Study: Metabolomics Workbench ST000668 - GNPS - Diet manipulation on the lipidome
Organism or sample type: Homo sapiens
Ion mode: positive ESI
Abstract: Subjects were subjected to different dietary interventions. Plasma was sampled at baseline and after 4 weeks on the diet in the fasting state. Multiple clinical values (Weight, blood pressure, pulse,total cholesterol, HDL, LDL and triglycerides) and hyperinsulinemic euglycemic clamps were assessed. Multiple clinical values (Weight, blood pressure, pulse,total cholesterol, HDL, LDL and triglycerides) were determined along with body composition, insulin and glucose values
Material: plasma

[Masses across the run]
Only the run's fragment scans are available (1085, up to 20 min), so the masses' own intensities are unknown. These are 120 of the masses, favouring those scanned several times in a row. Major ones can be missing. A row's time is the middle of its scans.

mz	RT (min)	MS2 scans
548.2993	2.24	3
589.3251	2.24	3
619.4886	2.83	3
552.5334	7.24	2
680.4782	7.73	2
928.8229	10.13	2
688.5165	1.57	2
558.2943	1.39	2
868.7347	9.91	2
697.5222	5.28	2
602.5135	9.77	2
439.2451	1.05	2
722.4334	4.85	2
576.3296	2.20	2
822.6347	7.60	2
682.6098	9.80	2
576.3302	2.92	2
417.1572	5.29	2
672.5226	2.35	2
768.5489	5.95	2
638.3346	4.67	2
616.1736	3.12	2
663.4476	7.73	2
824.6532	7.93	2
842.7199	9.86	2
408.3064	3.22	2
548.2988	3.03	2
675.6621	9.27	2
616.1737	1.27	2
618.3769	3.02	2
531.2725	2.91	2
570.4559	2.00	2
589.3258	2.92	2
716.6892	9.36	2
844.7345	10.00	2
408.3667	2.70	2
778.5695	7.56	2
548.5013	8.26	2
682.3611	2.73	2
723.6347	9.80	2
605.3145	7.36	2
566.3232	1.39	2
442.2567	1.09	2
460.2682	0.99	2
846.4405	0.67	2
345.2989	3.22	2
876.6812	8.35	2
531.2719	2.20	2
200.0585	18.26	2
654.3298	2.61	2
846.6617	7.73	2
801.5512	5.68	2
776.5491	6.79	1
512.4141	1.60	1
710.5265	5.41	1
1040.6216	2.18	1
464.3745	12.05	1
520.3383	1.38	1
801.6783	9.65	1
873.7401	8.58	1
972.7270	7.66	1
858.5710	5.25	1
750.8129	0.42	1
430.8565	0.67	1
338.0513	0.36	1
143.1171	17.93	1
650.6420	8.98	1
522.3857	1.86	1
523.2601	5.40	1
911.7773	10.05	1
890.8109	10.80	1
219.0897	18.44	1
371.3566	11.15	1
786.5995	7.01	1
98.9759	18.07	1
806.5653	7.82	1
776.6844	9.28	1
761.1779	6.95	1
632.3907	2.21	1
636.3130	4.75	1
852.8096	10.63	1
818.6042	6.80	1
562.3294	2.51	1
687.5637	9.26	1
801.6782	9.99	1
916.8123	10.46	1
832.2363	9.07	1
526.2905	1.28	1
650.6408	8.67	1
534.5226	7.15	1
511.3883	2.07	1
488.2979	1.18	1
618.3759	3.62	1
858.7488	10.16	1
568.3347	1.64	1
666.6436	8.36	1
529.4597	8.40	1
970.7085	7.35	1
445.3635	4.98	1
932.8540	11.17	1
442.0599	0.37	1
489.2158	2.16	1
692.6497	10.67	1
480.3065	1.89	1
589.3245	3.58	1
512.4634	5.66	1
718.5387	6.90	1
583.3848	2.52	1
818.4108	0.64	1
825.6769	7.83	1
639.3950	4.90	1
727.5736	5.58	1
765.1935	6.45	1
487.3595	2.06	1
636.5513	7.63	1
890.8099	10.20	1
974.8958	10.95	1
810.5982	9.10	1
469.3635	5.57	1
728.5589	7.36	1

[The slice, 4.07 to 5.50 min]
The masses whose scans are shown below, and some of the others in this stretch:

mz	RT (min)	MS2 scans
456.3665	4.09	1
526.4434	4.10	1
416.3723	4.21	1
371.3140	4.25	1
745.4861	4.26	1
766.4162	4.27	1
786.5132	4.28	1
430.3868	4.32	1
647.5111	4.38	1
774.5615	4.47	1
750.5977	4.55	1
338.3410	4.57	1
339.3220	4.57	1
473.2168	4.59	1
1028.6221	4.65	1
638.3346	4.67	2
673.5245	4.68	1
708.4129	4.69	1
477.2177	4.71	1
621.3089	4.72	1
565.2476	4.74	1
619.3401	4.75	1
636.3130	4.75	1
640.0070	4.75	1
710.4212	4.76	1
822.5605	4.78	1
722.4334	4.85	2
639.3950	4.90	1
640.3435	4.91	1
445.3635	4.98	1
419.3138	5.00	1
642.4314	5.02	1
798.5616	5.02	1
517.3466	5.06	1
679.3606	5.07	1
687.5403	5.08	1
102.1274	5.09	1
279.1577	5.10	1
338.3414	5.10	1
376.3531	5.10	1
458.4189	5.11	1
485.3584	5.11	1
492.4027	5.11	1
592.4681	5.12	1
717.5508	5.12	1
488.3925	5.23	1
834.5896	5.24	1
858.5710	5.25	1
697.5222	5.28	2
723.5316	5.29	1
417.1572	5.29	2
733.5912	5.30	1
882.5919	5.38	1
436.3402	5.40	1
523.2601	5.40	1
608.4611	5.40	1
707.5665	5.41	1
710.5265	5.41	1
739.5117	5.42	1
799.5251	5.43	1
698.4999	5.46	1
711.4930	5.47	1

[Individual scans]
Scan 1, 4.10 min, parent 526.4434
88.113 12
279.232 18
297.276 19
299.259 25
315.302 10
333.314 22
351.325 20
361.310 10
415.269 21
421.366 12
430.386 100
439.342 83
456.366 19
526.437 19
Ranked ion formulas (unconfirmed): C31H60NO5+ 0.72. Under C31H60NO5+: assigned ions: 456.366 C26H50NO5+, 439.342 C26H47O5+, 430.386 C25H52NO4+, 421.366 C27H49O3+, 351.325 C23H43O2+, 333.314 C23H41O+, 299.259 C18H35O3+, 297.276 C19H37O2+, 279.232 C18H31O2+.

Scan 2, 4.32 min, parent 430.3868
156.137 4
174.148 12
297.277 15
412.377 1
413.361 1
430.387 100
Composition C25H52NO4+; not identified further.
Peaks:
- 430.387 C25H52NO4+ precursor
- 412.377 C25H50NO3+ loss of H2O
- 297.277 C19H37O2+
- 174.148 C9H20NO2+
- 156.137 C9H18NO+

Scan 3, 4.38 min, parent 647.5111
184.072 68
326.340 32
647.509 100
[M+H]+ of SM 30:1;O2, C35H71N2O6P (rule-based lipid annotation).
Peaks:
- 647.509 C35H72N2O6P+ precursor
- 326.340 C21H44NO+
- 184.072 C5H15NO4P+

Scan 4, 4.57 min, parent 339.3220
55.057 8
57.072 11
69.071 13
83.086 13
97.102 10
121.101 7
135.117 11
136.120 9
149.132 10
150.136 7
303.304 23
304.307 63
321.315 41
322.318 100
Likely formula C22H42O2 ([M+H]+, ion C22H43O2+).

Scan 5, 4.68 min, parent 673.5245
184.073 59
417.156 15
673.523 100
[M+H]+ of SM 32:2;O2, C37H73N2O6P (rule-based lipid annotation).
Peaks:
- 673.523 C37H74N2O6P+ precursor
- 184.073 C5H15NO4P+

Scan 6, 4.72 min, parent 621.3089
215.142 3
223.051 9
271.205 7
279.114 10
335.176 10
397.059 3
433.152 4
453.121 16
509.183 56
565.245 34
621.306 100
Likely formula C33H50O7P2 ([M+H]+, ion C33H51O7P2+).
Peaks:
- 621.306 C33H51O7P2+ precursor
- 565.245 C29H43O7P2+ loss of C4H8
- 509.183 C25H35O7P2+
- 453.121 C21H27O7P2+
- 433.152 C19H31O7P2+
- 397.059 C17H19O7P2+
- 271.205 C19H27O+
- 223.051 C11H12O3P+
- 215.142 C15H19O+

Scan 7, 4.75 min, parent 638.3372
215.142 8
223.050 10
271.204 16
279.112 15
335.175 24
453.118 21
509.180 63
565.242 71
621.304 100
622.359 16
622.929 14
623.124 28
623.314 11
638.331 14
Comes out with scan 6, and the two masses fit one molecule, C33H50O7P2, as [M+H]+ there and [M+NH4]+ here. So this ion is probably C33H54NO7P2+.
Peaks:
- 638.331 C33H54NO7P2+ precursor
- 623.314 C32H51NO7P2+•
- 621.304 C33H51O7P2+ loss of NH3
- 565.242 C29H43O7P2+ loss of C4H11N
- 509.180 C25H35O7P2+
- 453.118 C21H27O7P2+
- 271.204 C19H27O+
- 223.050 C11H12O3P+
- 215.142 C15H19O+
Ranked candidates for C33H50O7P2 [M+NH4]+:
- CC(C)(C)c1ccc(OP2OCC3(CO2)COP(=O)(Oc2ccc(C(C)(C)C)cc2C(C)(C)C)OC3)c(C(C)(C)C)c1 (0.39)
- none of these (0.61)

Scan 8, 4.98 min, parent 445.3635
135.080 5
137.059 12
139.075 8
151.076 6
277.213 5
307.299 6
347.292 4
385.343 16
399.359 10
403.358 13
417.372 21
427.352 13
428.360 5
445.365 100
Composition C29H49O3+; not identified further.
Peaks:
- 445.365 C29H49O3+ precursor
- 428.360 C29H48O2+•
- 427.352 C29H47O2+ loss of H2O
- 417.372 C28H49O2+ loss of CO
- 403.358 C27H47O2+ loss of C2H2O
- 399.359 C28H47O+ loss of CH2O2
- 385.343 C27H45O+ loss of C2H4O2
- 347.292 C23H39O2+ loss of C6H10O
- 307.299 C21H39O+
- 277.213 C18H29O2+
- 139.075 C8H11O2+
- 137.059 C8H9O2+
- 135.080 C9H11O+
Ranked candidates for C29H48O3 [M+H]+:
- CC(=O)Oc1cc(C)c2c(c1)CCC(C)(CCCC(C)CCCC(C)CCCC(C)C)O2 (0.10)
- CC(=CCC1=C(C)C(=O)C2(C)OC2(C)C1=O)CCCC(C)CCCC(C)CCCC(C)C (0.04)
- none of these (0.86)

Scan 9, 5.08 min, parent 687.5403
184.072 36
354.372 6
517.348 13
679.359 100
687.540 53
Tentative composition C38H76N2O6P+.

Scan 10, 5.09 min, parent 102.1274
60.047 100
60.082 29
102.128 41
Tentative composition C6H16N+. Some main peaks are unassigned, so the spectrum may be mixed.

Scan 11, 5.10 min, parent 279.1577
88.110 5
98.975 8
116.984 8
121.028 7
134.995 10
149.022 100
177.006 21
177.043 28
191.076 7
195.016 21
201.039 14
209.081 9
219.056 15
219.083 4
Likely formula C16H22O4 ([M+H]+, ion C16H23O4+).

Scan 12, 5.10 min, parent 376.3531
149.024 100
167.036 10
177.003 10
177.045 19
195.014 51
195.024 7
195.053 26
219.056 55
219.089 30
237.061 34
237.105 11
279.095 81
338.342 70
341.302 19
Tentative composition C23H47NNaO+. This ion alone may not settle the call. Some main peaks are unassigned, so the spectrum may be mixed.

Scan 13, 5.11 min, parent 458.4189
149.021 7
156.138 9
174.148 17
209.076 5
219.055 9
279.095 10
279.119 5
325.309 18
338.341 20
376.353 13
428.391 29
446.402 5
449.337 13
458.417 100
Composition C27H56NO4+; not identified further. A better scan would help confirm this.

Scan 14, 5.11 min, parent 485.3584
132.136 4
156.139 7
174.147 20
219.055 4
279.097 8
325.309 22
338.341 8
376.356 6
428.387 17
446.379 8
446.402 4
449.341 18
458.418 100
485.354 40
Tentative composition C29H50NaO4+. This ion alone may not settle the call. Some main peaks are unassigned, so the spectrum may be mixed.

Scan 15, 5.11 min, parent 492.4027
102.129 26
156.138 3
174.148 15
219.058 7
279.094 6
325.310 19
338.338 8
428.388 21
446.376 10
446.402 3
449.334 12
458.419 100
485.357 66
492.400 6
Tentative composition C30H54NO4+. A better scan would help confirm this. Some main peaks are unassigned, so the spectrum may be mixed.

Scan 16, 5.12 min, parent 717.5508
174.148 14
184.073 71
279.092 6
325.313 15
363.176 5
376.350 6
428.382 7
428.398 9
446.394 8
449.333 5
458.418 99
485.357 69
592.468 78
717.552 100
Tentative composition C39H78N2O7P+.
Peaks:
- 717.552 C39H78N2O7P+ precursor
- 592.468 C32H67NO6P+
- 458.418 C27H56NO4+
- 184.073 C5H15NO4P+
- 174.148 C9H20NO2+

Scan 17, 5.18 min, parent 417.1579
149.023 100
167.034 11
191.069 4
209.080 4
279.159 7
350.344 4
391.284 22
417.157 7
Tentative composition C19H31O6P2+. A better scan would help confirm this.
Peaks:
- 417.157 C19H31O6P2+ precursor
- 149.023 C8H5O3+
Ranked candidates for C19H30O6P2 [M+H]+:
- CC(C)(C)c1ccc(OP2OCC3(COP(O)OC3)CO2)c(C(C)(C)C)c1 (0.25)
- none of these (0.75)

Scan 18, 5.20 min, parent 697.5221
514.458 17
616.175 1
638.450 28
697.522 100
Lipid SM 32:1;O2 (C37H75N2O6P, [M+Na]+); chains and positions are not fixed.
Peaks:
- 697.522 C37H75N2NaO6P+ precursor
- 638.450 C34H66NNaO6P+ loss of C3H9N

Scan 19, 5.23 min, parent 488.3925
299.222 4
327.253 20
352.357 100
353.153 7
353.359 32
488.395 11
Composition C27H54NO6+; not identified further. Class: Glycerolipids. A better scan would help confirm this.
Peaks:
- 488.395 C27H54NO6+ precursor
- 352.357 C23H46NO+
- 327.253 C19H35O4+
- 299.222 C17H31O4+

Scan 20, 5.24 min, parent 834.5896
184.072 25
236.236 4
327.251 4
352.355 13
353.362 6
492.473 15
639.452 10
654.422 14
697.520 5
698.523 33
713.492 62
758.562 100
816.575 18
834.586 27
Likely the lipid Hex2Cer 32:1;O2 (C44H83NO13, [M+H]+).
Peaks:
- 834.586 C44H84NO13+ precursor
- 816.575 C44H82NO12+ loss of H2O
- 758.562 C38H80NO13+ loss of C6H4
- 697.520 C40H73O9+
- 492.473 C32H62NO2+
- 352.355 C23H46NO+

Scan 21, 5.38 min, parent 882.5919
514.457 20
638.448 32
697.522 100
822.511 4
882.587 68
Likely the lipid Hex2Cer 34:2;O2 (C46H85NO13, [M+Na]+). This ion alone may not settle the call.
Peaks:
- 882.587 C46H85NNaO13+ precursor
- 638.448 C32H64NO11+

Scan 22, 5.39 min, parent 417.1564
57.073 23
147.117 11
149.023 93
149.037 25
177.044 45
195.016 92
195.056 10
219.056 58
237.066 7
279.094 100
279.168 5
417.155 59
Fragments with one fitting formula: 147.117 C11H15+. Ranked ion formulas (unconfirmed): C21H26N2O5P+ 0.23; C22H26ClN2O4+ 0.12.

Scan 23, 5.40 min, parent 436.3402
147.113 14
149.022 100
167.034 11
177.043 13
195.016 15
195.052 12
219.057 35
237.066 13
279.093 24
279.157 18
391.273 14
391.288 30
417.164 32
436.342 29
Composition C26H46NO4+; not identified further. A better scan would help confirm this.

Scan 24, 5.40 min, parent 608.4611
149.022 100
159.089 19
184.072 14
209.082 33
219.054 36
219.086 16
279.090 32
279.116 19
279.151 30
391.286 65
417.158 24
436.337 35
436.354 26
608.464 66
Composition C32H67NO7P+; not identified further. A better scan would help confirm this.

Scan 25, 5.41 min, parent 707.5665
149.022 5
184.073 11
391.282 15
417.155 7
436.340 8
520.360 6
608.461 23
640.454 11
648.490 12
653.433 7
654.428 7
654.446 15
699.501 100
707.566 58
Neutral losses: C3H9N to 648.490.

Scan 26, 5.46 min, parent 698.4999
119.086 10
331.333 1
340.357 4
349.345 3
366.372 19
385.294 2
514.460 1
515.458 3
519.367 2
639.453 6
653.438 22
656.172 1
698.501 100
Neutral losses: C2H7N to 653.438. Fragments with one fitting formula: 119.086 C9H11+. Ranked ion formulas (unconfirmed): C42H68NO7+ 0.22.

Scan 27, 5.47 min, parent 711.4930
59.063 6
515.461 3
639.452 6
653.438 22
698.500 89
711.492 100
Tentative composition C42H67N2O7+. This ion alone may not settle the call.

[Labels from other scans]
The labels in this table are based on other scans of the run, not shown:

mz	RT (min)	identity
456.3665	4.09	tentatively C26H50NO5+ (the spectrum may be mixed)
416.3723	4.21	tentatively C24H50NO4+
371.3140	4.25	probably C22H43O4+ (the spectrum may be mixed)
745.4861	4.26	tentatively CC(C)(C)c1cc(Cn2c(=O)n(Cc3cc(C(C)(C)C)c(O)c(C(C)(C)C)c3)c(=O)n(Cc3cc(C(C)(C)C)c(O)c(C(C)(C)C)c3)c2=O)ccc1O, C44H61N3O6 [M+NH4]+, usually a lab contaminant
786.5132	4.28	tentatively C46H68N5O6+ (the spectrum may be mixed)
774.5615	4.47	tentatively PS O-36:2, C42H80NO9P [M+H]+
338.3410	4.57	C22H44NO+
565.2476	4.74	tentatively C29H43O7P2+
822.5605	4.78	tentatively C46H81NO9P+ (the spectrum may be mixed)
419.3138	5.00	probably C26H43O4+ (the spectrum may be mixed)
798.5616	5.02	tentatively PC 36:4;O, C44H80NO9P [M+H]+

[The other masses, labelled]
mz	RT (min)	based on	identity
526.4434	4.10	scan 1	unlabelled
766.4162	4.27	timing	probably [M+K]+ of the molecule that gives 745.4861 (C44H61N3O6), usually a lab contaminant
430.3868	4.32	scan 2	C25H52NO4+
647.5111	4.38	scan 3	SM 30:1;O2, C35H71N2O6P [M+H]+
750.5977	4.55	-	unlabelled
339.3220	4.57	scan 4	probably C22H42O2 [M+H]+
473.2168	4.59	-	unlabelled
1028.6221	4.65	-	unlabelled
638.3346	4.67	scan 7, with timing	probably [M+NH4]+ of the molecule that gives 621.3089 (C33H50O7P2)
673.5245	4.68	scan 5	SM 32:2;O2, C37H73N2O6P [M+H]+
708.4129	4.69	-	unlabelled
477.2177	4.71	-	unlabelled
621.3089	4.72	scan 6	probably C33H50O7P2 [M+H]+
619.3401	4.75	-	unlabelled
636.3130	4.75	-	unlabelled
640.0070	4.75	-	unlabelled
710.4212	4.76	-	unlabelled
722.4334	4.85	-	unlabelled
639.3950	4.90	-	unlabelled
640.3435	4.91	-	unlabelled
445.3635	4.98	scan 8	C29H49O3+
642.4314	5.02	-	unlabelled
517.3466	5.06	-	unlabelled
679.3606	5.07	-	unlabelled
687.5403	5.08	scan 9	tentatively C38H76N2O6P+
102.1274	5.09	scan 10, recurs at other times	tentatively C6H16N+ (the spectrum may be mixed) (perhaps background, or a peak's tail)
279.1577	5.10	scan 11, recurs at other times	probably C16H22O4 [M+H]+ (perhaps background, or a peak's tail)
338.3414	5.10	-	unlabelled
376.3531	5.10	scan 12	tentatively C23H47NNaO+ (the spectrum may be mixed)
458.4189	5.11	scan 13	probably C27H56NO4+
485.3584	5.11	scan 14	tentatively C29H50NaO4+ (the spectrum may be mixed)
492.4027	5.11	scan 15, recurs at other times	tentatively C30H54NO4+ (the spectrum may be mixed) (perhaps background, or a peak's tail)
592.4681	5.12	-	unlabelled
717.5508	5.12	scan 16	tentatively C39H78N2O7P+
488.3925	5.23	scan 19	probably C27H54NO6+
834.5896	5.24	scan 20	likely Hex2Cer 32:1;O2, C44H83NO13 [M+H]+
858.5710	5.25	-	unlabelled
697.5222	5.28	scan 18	SM 32:1;O2, C37H75N2O6P [M+Na]+
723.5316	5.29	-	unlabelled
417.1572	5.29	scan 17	tentatively C19H31O6P2+
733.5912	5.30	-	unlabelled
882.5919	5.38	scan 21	likely Hex2Cer 34:2;O2, C46H85NO13 [M+Na]+
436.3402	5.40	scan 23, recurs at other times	probably C26H46NO4+ (perhaps background, or a peak's tail)
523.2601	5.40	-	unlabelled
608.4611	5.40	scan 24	probably C32H67NO7P+
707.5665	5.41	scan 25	unlabelled
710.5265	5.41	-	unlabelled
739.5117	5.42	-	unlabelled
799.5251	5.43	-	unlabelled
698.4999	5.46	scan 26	unlabelled
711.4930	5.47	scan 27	tentatively C42H67N2O7+

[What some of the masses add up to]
- At 4.26 min, 2 masses probably come from one molecule, tentatively CC(C)(C)c1cc(Cn2c(=O)n(Cc3cc(C(C)(C)C)c(O)c(C(C)(C)C)c3)c(=O)n(Cc3cc(C(C)(C)C)c(O)c(C(C)(C)C)c3)c2=O)ccc1O (C44H61N3O6), usually a lab contaminant: 745.4861 [M+NH4]+ and 766.4162 [M+K]+.
- At 4.72 min, 2 masses probably come from one molecule, C33H50O7P2: 621.3089 [M+H]+ and 638.3346 [M+NH4]+.